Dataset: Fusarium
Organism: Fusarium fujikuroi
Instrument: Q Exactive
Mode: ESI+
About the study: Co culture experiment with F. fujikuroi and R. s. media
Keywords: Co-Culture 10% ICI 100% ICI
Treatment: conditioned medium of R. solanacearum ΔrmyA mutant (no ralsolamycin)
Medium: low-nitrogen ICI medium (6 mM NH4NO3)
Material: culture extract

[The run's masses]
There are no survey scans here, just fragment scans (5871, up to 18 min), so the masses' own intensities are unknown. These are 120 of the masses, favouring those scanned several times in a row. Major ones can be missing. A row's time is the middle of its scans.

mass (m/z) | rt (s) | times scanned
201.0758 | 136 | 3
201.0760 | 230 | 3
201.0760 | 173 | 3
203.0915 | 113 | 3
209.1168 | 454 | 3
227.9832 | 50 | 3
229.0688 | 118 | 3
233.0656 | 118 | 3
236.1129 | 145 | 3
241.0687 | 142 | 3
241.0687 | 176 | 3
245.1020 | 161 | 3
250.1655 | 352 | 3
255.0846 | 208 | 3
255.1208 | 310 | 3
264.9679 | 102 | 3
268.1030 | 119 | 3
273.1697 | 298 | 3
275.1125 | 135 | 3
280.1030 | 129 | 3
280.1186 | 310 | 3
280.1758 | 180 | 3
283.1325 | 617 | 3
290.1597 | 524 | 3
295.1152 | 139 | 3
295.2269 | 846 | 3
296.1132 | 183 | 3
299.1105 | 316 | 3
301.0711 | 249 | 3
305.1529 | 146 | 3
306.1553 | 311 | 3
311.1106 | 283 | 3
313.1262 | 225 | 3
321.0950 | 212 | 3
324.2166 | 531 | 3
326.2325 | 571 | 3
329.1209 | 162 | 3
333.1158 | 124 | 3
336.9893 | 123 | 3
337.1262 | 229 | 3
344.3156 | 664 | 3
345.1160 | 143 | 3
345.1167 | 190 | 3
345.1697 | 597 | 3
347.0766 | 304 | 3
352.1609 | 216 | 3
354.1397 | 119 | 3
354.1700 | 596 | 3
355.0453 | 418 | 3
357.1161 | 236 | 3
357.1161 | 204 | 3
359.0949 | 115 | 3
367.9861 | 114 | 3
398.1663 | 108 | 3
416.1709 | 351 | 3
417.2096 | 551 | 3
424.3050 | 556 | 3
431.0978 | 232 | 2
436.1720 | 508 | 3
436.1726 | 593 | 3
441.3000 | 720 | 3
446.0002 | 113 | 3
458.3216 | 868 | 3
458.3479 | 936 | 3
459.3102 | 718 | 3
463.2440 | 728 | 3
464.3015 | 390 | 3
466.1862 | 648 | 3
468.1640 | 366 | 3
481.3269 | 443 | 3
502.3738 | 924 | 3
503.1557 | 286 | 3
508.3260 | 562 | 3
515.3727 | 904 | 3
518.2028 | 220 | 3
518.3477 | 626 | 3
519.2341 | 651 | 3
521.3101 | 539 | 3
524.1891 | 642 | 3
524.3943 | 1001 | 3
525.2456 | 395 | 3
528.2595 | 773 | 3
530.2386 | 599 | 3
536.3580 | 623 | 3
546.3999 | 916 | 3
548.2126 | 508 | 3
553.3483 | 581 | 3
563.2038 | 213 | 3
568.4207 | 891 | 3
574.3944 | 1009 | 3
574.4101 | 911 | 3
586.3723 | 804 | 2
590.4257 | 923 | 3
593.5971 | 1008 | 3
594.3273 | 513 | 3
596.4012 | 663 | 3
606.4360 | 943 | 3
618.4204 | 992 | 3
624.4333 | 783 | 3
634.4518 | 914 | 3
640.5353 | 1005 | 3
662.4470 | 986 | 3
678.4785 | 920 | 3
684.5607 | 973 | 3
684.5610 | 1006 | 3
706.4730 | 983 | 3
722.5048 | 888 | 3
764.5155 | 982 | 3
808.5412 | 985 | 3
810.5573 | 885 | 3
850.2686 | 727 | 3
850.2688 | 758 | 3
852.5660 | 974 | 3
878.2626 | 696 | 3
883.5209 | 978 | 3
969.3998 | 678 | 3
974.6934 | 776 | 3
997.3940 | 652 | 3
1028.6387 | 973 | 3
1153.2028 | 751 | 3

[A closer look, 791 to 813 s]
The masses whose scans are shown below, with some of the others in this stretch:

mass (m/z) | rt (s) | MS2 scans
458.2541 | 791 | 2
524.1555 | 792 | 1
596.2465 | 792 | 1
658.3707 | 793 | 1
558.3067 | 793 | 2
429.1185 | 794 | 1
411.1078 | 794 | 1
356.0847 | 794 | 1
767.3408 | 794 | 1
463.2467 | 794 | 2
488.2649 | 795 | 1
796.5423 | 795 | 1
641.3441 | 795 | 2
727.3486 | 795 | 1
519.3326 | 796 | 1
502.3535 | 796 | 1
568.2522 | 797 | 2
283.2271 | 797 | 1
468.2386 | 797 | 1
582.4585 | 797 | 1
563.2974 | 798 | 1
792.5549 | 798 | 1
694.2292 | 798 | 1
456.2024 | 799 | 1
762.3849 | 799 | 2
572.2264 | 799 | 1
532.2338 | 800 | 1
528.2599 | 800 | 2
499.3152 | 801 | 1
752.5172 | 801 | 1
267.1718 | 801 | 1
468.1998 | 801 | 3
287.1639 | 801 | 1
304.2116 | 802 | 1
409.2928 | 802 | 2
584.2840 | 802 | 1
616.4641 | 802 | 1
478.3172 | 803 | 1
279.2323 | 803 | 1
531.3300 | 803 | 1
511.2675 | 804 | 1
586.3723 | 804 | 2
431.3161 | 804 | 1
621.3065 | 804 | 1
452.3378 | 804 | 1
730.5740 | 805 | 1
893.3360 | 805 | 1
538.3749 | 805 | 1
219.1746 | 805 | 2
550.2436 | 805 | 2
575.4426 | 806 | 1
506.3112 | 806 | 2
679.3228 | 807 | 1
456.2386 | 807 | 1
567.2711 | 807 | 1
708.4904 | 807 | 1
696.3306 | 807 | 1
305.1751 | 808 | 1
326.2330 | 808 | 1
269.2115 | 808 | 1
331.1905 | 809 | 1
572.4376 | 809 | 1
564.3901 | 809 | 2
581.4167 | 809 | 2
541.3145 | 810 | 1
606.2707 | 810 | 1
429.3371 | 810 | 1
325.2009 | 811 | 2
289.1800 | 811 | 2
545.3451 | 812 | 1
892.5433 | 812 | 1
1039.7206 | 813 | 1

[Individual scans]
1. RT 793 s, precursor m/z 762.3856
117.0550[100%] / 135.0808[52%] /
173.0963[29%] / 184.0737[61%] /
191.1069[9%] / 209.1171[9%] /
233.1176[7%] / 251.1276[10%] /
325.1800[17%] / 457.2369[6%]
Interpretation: By mass alone: 135.0808 C9H11O+, 117.0550 C5H9O3+.

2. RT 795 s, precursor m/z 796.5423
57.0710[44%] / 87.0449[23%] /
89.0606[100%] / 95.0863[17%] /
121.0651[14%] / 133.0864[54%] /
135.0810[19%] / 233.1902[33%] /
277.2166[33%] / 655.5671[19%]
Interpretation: Tentatively CCCCCCCCc1ccc(OCCOCCOCCOCCOCCOCCOCCOCCOCCOCCOCCOCCOCCO)cc1 or a related isomer (C40H74O14, [M+NH4]+). Confidence 0.51.
Fragment ions:
- 57.0710: C4H9+
- 87.0449: C4H7O2+
- 89.0606: C4H9O2+
- 95.0863: C7H11+
- 121.0651: C8H9O+
- 133.0864: C6H13O3+
- 135.0810: C9H11O+
- 233.1902: C16H25O+
- 277.2166: C18H29O2+
Chance of each structure for C40H74O14 [M+NH4]+:
- 14% CCCCCCCCc1ccc(OCCOCCOCCOCCOCCOCCOCCOCCOCCOCCOCCOCCOCCO)cc1
- 9% Triton X-100.13, CC(C)(C)CC(C)(C)c1ccc(OCCOCCOCCOCCOCCOCCOCCOCCOCCOCCOCCOCCOCCO)cc1
- 77% none of these

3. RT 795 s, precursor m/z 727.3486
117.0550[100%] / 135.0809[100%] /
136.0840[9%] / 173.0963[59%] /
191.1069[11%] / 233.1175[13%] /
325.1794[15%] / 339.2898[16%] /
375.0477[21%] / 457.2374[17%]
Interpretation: By mass alone: 135.0809 C9H11O+, 117.0550 C5H9O3+.

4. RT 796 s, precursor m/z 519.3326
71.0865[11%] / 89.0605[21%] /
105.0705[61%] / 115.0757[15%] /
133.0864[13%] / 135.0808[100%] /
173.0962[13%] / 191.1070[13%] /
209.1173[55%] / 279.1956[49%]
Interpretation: Tentative composition C30H47O7+. Another ion of the same compound would help confirm this. Confidence 0.66.
Fragment ions:
- 71.0865: C5H11+
- 105.0705: C8H9+
- 115.0757: C6H11O2+
- 135.0808: C9H11O+
- 173.0962: C12H13O+
- 191.1070: C12H15O2+
- 209.1173: C12H17O3+
- 279.1956: C17H27O3+

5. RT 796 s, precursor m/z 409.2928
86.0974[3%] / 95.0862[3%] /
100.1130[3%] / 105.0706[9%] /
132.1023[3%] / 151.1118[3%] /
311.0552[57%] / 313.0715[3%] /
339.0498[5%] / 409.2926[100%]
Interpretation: By mass alone: 132.1023 C6H14NO2+, 105.0706 C8H9+, 100.1130 C6H14N+, 86.0974 C5H12N+.

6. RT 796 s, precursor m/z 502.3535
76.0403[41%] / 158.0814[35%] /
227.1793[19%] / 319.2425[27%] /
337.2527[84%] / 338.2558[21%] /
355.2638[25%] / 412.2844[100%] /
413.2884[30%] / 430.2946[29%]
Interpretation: Composition C30H48NO5+; not identified further. Confidence 0.91.
Fragment ions:
- 76.0403: C2H6NO2+
- 158.0814: C7H12NO3+
- 227.1793: C17H23+
- 337.2527: C24H33O+
- 355.2638: C24H35O2+
- 412.2844: C26H38NO3+

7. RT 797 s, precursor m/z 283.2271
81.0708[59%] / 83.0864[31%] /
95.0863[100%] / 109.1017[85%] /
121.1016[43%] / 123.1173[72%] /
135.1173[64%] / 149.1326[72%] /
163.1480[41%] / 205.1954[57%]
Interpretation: Composition C17H31O3+; not identified further. Confidence 0.99.
Fragment ions:
- 81.0708: C6H9+
- 83.0864: C6H11+
- 95.0863: C7H11+
- 109.1017: C8H13+
- 121.1016: C9H13+
- 123.1173: C9H15+
- 135.1173: C10H15+
- 149.1326: C11H17+
- 163.1480: C12H19+
- 205.1954: C15H25+

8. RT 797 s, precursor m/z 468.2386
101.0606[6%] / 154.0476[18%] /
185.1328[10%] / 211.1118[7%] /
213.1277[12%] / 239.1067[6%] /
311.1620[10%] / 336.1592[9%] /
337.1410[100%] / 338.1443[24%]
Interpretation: Tentative composition C27H34NO6+. Another ion of the same compound would help confirm this.

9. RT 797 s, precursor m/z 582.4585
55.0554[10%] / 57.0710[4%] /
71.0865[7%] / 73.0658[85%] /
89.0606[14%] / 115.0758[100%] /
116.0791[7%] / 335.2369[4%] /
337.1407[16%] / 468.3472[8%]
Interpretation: Likely formula C30H60O9 ([M+NH4]+, ion C30H64NO9+). Confidence 0.99.
Fragment ions:
- 55.0554: C4H7+
- 57.0710: C4H9+
- 71.0865: C5H11+
- 73.0658: C4H9O+
- 89.0606: C4H9O2+
- 115.0758: C6H11O2+

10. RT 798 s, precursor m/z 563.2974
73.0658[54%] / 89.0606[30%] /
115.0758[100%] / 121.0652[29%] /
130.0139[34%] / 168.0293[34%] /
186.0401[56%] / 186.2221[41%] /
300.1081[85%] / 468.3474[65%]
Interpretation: Tentative composition C29H43N2O9+. Another ion of the same compound would help confirm this. Confidence 0.54.
Fragment ions:
- 73.0658: C4H9O+
- 89.0606: C4H9O2+
- 115.0758: C6H11O2+
- 121.0652: C8H9O+
- 130.0139: C4H4NO4+
- 168.0293: C7H6NO4+
- 186.0401: C7H8NO5+
- 186.2221: C12H28N+
- 300.1081: C13H18NO7+

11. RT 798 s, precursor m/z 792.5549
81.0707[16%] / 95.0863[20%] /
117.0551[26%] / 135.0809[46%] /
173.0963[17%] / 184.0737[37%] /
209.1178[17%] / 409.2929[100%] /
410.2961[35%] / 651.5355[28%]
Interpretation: Composition C45H79NO8P+; not identified further. Confidence 0.93. Class: Glycerophospholipids.
Fragment ions:
- 81.0707: C6H9+
- 95.0863: C7H11+
- 117.0551: C5H9O3+
- 135.0809: C9H11O+
- 173.0963: C12H13O+
- 184.0737: C5H15NO4P+
- 209.1178: C12H17O3+

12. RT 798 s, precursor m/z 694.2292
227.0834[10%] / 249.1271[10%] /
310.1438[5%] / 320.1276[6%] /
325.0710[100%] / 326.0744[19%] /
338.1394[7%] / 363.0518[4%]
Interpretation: Ranked ion formulas (unconfirmed): C25H45NO19P+, score 0.09.

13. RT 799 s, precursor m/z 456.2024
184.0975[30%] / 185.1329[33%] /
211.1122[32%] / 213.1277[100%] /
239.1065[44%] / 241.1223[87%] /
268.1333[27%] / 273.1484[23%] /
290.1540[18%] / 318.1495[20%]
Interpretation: Ranked ion formulas (unconfirmed): C25H30NO7+, score 0.65. If C25H30NO7+: fragments: 318.1495 C21H20NO2+, 290.1540 C20H20NO+, 273.1484 C17H21O3+, 268.1333 C17H18NO2+, 241.1223 C16H17O2+, 239.1065 C16H15O2+, 213.1277 C15H17O+, 211.1122 C15H15O+, 185.1329 C14H17+, 184.0975 C9H14NO3+.

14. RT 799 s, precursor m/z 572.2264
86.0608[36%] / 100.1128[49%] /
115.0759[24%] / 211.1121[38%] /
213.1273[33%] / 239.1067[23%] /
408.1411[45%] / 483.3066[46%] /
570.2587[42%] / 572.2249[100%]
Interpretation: By mass alone: 115.0759 C6H11O2+, 100.1128 C6H14N+, 86.0608 C4H8NO+.

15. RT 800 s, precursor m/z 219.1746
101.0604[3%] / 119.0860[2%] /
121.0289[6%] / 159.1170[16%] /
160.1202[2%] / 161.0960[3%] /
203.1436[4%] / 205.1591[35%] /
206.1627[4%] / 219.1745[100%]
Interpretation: Composition C15H23O+; not identified further. Confidence 1.00.
Fragment ions:
- 119.0860: C9H11+
- 159.1170: C12H15+
- 161.0960: C11H13O+
- 203.1436: C14H19O+
- 205.1591: C14H21O+
- 219.1745: C15H23O+ (precursor)
Chance of each structure for C15H24O2 [M+H-H2O]+:
- 12% 2,6-di-tert-butyl-4-methoxyphenol, COc1cc(C(C)(C)C)c(O)c(C(C)(C)C)c1
- 10% 3,5-Di-tert-butyl-4-hydroxybenzyl alcohol, CC(C)(C)c1cc(CO)cc(C(C)(C)C)c1O
- 78% none of these

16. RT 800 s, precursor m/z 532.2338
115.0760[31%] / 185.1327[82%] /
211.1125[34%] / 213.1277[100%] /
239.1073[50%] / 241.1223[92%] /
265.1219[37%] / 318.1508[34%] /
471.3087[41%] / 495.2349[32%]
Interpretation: By mass alone: 115.0760 C6H11O2+.

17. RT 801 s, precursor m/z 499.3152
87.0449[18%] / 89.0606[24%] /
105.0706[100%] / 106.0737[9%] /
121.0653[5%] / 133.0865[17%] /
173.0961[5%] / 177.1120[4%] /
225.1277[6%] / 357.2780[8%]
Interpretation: By mass alone: 133.0865 C6H13O3+, 121.0653 C8H9O+, 105.0706 C8H9+, 89.0606 C4H9O2+, 87.0449 C4H7O2+. Commonly read as 133.0865 (polyethylene glycol unit), 89.0606 (polyethylene glycol unit), though other structures fit.

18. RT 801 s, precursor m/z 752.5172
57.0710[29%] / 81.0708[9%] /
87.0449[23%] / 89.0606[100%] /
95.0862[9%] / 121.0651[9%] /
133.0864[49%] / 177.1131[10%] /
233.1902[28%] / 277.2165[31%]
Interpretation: Likely CC(C)(C)CC(C)(C)c1ccc(OCCOCCOCCOCCOCCOCCOCCOCCOCCOCCOCCOCCO)cc1 (C38H70O13, [M+NH4]+). Confidence 0.73. Class: Benzene and substituted derivatives.
Fragment ions:
- 57.0710: C4H9+ (piece *C(C)(C)C)
- 81.0708: C6H9+
- 87.0449: C4H7O2+
- 89.0606: C4H9O2+ (piece *CCOCCO)
- 95.0862: C7H11+
- 121.0651: C8H9O+
- 133.0864: C6H13O3+ (piece *CCOCCOCCO)
- 177.1131: C8H17O4+ (piece *CCOCCOCCOCCO)
- 233.1902: C16H25O+ (piece *CCOc1ccc(C(C)(C)CC(C)(C)C)cc1)
- 277.2165: C18H29O2+ (piece *CCOCCOc1ccc(C(C)(C)CC(C)(C)C)cc1)
Chance of each structure for C38H70O13 [M+NH4]+:
- 73% CC(C)(C)CC(C)(C)c1ccc(OCCOCCOCCOCCOCCOCCOCCOCCOCCOCCOCCOCCO)cc1
- 4% CCCCCCCCc1ccc(OCCOCCOCCOCCOCCOCCOCCOCCOCCOCCOCCOCCO)cc1
- 23% none of these

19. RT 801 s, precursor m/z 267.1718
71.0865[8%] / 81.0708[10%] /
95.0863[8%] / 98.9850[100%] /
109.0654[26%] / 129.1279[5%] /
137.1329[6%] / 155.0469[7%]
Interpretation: Ranked ion formulas (unconfirmed): C12H28O4P+, score 0.72; C14H28KO2+, score 0.09; C17H24NaO+, score 0.09. If right, neutral C12H27O4P, [M+H]+. If C12H28O4P+: fragment formulas: 155.0469 C4H12O4P+, 137.1329 C10H17+, 129.1279 C8H17O+, 109.0654 C7H9O+, 98.9850 H4O4P+, 95.0863 C7H11+, 81.0708 C6H9+, 71.0865 C5H11+.

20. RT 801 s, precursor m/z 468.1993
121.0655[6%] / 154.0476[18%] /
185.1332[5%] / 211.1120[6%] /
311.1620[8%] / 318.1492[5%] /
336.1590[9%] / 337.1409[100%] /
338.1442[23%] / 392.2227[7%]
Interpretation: Likely formula C24H31NO7 ([M+Na]+, ion C24H31NNaO7+). Confidence 0.87.
Fragment ions:
- 121.0655: C8H9O+
- 154.0476: C5H9NNaO3+
- 185.1332: C14H17+
- 211.1120: C15H15O+
- 311.1620: C18H24NaO3+
- 318.1492: C21H20NO2+
- 336.1590: C19H23NNaO3+
- 337.1409: C19H22NaO4+

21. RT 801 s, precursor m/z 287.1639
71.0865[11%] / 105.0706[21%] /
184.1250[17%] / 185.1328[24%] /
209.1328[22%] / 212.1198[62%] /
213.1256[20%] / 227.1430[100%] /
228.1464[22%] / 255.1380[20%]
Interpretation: Likely formula C18H22O3 ([M+H]+, ion C18H23O3+). Confidence 0.83.
Fragment ions:
- 71.0865: C5H11+
- 105.0706: C8H9+
- 184.1250: C14H16+•
- 185.1328: C14H17+
- 209.1328: C16H17+
- 212.1198: C15H16O+•
- 227.1430: C16H19O+
- 255.1380: C17H19O2+

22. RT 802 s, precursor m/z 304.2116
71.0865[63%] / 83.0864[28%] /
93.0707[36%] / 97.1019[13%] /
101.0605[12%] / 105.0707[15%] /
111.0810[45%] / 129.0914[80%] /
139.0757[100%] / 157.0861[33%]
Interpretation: Likely formula C15H26O5 ([M+NH4]+, ion C15H30NO5+). Confidence 0.97.
Fragment ions:
- 71.0865: C5H11+
- 83.0864: C6H11+
- 93.0707: C7H9+
- 97.1019: C7H13+
- 101.0605: C5H9O2+
- 105.0707: C8H9+
- 111.0810: C7H11O+
- 129.0914: C7H13O2+
- 139.0757: C8H11O2+
- 157.0861: C8H13O3+

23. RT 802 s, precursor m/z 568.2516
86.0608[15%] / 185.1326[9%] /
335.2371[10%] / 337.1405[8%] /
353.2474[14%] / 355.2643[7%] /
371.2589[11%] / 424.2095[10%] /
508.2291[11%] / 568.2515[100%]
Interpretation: Tentative composition C29H39NNaO9+. Another ion of the same compound would help confirm this. Confidence 0.51.
Fragment ions:
- 86.0608: C4H8NO+
- 185.1326: C14H17+
- 355.2643: C24H35O2+
- 371.2589: C24H35O3+
- 424.2095: C23H31NNaO5+
- 568.2515: C29H39NNaO9+ (precursor)

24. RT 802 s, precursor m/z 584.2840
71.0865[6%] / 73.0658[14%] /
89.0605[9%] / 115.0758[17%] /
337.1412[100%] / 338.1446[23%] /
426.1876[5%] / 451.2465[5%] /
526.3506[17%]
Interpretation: Ranked ion formulas (unconfirmed): C30H43NNaO9+, score 0.08. By mass alone: 115.0758 C6H11O2+, 89.0605 C4H9O2+, 71.0865 C5H11+.

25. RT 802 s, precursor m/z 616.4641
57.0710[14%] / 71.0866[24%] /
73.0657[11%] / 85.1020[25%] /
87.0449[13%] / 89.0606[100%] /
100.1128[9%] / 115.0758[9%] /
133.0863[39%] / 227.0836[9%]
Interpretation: Composition C30H66NO11+; not identified further. Confidence 0.99. Class: Organooxygen compounds.
Fragment ions:
- 57.0710: C4H9+
- 71.0866: C5H11+
- 73.0657: C4H9O+
- 85.1020: C6H13+
- 87.0449: C4H7O2+
- 89.0606: C4H9O2+
- 115.0758: C6H11O2+
- 133.0863: C6H13O3+

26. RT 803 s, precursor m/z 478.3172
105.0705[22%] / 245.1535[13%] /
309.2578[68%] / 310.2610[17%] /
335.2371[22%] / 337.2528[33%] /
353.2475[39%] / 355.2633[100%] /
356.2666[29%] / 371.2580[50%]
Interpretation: Tentative composition C27H44NO6+. Confidence 0.70.
Fragment ions:
- 105.0705: C8H9+
- 245.1535: C16H21O2+
- 309.2578: C23H33+
- 335.2371: C24H31O+
- 337.2528: C24H33O+
- 353.2475: C24H33O2+
- 355.2633: C24H35O2+
- 371.2580: C24H35O3+

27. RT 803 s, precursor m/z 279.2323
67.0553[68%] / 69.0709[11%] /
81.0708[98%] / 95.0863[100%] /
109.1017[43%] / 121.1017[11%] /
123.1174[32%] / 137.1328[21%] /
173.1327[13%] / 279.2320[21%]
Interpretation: Composition C18H31O2+; not identified further. Confidence 1.00. Class: Fatty Acyls.
Fragment ions:
- 67.0553: C5H7+
- 69.0709: C5H9+
- 81.0708: C6H9+
- 95.0863: C7H11+
- 109.1017: C8H13+
- 121.1017: C9H13+
- 123.1174: C9H15+
- 137.1328: C10H17+
- 279.2320: C18H31O2+ (precursor)

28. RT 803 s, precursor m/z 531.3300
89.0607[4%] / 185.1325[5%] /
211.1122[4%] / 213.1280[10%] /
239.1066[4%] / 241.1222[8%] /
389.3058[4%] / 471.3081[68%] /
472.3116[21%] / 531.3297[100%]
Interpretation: Likely formula C29H48O7 ([M+Na]+, ion C29H48NaO7+). Confidence 0.78.
Fragment ions:
- 185.1325: C14H17+
- 211.1122: C15H15O+
- 213.1280: C15H17O+
- 239.1066: C16H15O2+
- 241.1222: C16H17O2+
- 471.3081: C27H44NaO5+
- 531.3297: C29H48NaO7+ (precursor)

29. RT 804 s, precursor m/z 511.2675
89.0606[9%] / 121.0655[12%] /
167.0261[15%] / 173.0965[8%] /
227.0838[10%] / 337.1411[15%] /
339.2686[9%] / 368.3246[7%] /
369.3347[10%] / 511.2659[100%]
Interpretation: Likely formula C28H40O7 ([M+Na]+, ion C28H40NaO7+). Another ion of the same compound would help confirm this. Confidence 0.87.
Fragment ions:
- 121.0655: C8H9O+
- 173.0965: C12H13O+
- 337.1411: C19H22NaO4+
- 511.2659: C28H40NaO7+ (precursor)

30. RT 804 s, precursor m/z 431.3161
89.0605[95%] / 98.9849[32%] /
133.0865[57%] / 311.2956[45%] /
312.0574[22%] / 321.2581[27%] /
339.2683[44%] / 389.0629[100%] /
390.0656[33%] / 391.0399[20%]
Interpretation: Tentative composition C27H43O4+. Confidence 0.79.
Fragment ions:
- 311.2956: C20H39O2+
- 321.2581: C24H33+
- 339.2683: C24H35O+

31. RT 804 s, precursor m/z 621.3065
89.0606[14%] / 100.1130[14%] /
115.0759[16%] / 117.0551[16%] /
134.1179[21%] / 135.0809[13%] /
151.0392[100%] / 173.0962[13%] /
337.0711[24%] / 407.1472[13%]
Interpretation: By mass alone: 135.0809 C9H11O+, 134.1179 C6H16NO2+, 117.0551 C5H9O3+, 115.0759 C6H11O2+, 100.1130 C6H14N+, 89.0606 C4H9O2+.

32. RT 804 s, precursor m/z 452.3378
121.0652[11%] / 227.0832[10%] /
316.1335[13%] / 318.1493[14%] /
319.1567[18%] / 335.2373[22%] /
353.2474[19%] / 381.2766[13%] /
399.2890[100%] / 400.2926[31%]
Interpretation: Likely formula C26H42O5 ([M+NH4]+, ion C26H46NO5+).

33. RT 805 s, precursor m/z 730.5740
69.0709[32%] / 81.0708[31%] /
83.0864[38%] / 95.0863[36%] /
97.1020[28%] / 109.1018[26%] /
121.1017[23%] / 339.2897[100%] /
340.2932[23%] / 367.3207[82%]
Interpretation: Composition C41H81NO7P+; not identified further. Confidence 1.00. Class: Glycerophospholipids.
Fragment ions:
- 69.0709: C5H9+
- 81.0708: C6H9+
- 83.0864: C6H11+
- 95.0863: C7H11+
- 97.1020: C7H13+
- 109.1018: C8H13+
- 121.1017: C9H13+
- 339.2897: C21H39O3+
- 367.3207: C23H43O3+

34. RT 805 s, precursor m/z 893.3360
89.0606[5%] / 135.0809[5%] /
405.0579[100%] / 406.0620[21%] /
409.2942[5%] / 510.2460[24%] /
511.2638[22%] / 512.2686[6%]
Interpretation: By mass alone: 135.0809 C9H11O+, 89.0606 C4H9O2+.

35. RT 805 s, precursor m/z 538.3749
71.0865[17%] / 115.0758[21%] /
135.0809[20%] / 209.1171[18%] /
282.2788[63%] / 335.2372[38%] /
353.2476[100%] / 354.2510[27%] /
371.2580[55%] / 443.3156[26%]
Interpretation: Likely formula C30H48O7 ([M+NH4]+, ion C30H52NO7+).

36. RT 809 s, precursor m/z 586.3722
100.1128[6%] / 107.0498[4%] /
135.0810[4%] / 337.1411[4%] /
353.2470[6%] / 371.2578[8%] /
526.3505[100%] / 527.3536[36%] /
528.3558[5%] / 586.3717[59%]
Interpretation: Tentative composition C32H53NNaO7+. Confidence 0.61.
Fragment ions:
- 100.1128: C6H14N+
- 107.0498: C7H7O+
- 135.0810: C9H11O+
- 353.2470: C22H34NaO2+
- 526.3505: C30H49NNaO5+
- 586.3717: C32H53NNaO7+ (precursor)

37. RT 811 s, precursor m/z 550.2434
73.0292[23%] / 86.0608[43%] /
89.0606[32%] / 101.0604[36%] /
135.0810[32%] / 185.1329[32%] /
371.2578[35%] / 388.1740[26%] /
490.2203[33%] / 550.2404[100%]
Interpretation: By mass alone: 135.0810 C9H11O+, 101.0604 C5H9O2+, 89.0606 C4H9O2+, 86.0608 C4H8NO+, 73.0292 C3H5O2+. Commonly read as 89.0606 (polyethylene glycol unit), though other structures fit.

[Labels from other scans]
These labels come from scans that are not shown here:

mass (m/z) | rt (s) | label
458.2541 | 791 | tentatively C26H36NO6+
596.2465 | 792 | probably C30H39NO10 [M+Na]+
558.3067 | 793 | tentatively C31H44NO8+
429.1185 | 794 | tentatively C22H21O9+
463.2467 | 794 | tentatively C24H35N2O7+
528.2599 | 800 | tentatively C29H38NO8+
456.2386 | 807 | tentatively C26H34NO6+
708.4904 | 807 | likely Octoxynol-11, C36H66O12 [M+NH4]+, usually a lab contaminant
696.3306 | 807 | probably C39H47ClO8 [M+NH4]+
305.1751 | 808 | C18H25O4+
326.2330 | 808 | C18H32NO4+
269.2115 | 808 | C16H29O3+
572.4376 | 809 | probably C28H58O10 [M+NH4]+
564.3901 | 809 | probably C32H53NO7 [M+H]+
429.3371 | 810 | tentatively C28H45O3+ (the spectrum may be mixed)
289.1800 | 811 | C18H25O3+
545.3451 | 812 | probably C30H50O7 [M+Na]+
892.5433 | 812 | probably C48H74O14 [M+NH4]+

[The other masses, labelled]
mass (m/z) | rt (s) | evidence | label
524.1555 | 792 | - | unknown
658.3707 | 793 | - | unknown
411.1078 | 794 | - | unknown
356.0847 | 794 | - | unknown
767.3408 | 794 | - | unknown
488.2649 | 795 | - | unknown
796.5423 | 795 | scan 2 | tentatively CCCCCCCCc1ccc(OCCOCCOCCOCCOCCOCCOCCOCCOCCOCCOCCOCCOCCO)cc1 or an isomer, C40H74O14 [M+NH4]+, usually a lab contaminant
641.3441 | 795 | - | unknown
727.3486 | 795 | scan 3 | unknown
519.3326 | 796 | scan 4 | tentatively C30H47O7+
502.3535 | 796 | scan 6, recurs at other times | C30H48NO5+ (perhaps background, or a peak's tail)
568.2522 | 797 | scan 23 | tentatively C29H39NNaO9+
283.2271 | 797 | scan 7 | C17H31O3+
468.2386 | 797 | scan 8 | tentatively C27H34NO6+
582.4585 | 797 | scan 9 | probably C30H60O9 [M+NH4]+
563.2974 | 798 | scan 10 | tentatively C29H43N2O9+
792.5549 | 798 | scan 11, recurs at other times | C45H79NO8P+ (perhaps background, or a peak's tail)
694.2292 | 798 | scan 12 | unknown
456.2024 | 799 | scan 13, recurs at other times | unknown (perhaps background, or a peak's tail)
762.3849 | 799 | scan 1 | unknown
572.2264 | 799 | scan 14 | unknown
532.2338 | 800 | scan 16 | unknown
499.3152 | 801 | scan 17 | unknown
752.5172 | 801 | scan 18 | likely CC(C)(C)CC(C)(C)c1ccc(OCCOCCOCCOCCOCCOCCOCCOCCOCCOCCOCCOCCO)cc1, C38H70O13 [M+NH4]+, usually a lab contaminant
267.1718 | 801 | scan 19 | unknown
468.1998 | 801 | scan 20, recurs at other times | probably C24H31NO7 [M+Na]+ (perhaps background, or a peak's tail)
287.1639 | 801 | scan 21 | probably C18H22O3 [M+H]+
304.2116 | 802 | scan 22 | probably C15H26O5 [M+NH4]+
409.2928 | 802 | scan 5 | unknown
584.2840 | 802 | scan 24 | unknown
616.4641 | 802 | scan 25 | C30H66NO11+
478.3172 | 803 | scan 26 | tentatively C27H44NO6+
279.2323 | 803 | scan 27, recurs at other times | C18H31O2+ (perhaps background, or a peak's tail)
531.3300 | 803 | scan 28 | probably C29H48O7 [M+Na]+
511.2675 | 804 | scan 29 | probably C28H40O7 [M+Na]+
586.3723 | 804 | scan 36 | tentatively C32H53NNaO7+
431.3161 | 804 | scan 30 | tentatively C27H43O4+
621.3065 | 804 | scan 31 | unknown
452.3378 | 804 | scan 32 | probably C26H42O5 [M+NH4]+
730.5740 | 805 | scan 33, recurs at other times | C41H81NO7P+ (perhaps background, or a peak's tail)
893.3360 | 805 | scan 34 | unknown
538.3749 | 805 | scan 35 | probably C30H48O7 [M+NH4]+
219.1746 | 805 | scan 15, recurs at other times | C15H23O+ (perhaps background, or a peak's tail)
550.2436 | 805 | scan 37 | unknown
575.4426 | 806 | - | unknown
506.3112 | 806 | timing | probably [M+NH4]+ of the molecule that gives 511.2675 (C28H40O7)
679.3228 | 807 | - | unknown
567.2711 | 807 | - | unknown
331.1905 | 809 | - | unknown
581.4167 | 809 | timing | probably [M+NH4]+ of the molecule that gives 564.3901 (C32H53NO7)
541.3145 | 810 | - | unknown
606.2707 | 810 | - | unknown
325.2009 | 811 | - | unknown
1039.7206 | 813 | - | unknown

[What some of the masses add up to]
- At 804 s, 2 masses probably come from one molecule, C28H40O7: 511.2675 [M+Na]+ and 506.3112 [M+NH4]+.
- At 809 s, 2 masses probably come from one molecule, C32H53NO7: 564.3901 [M+H]+ and 581.4167 [M+NH4]+.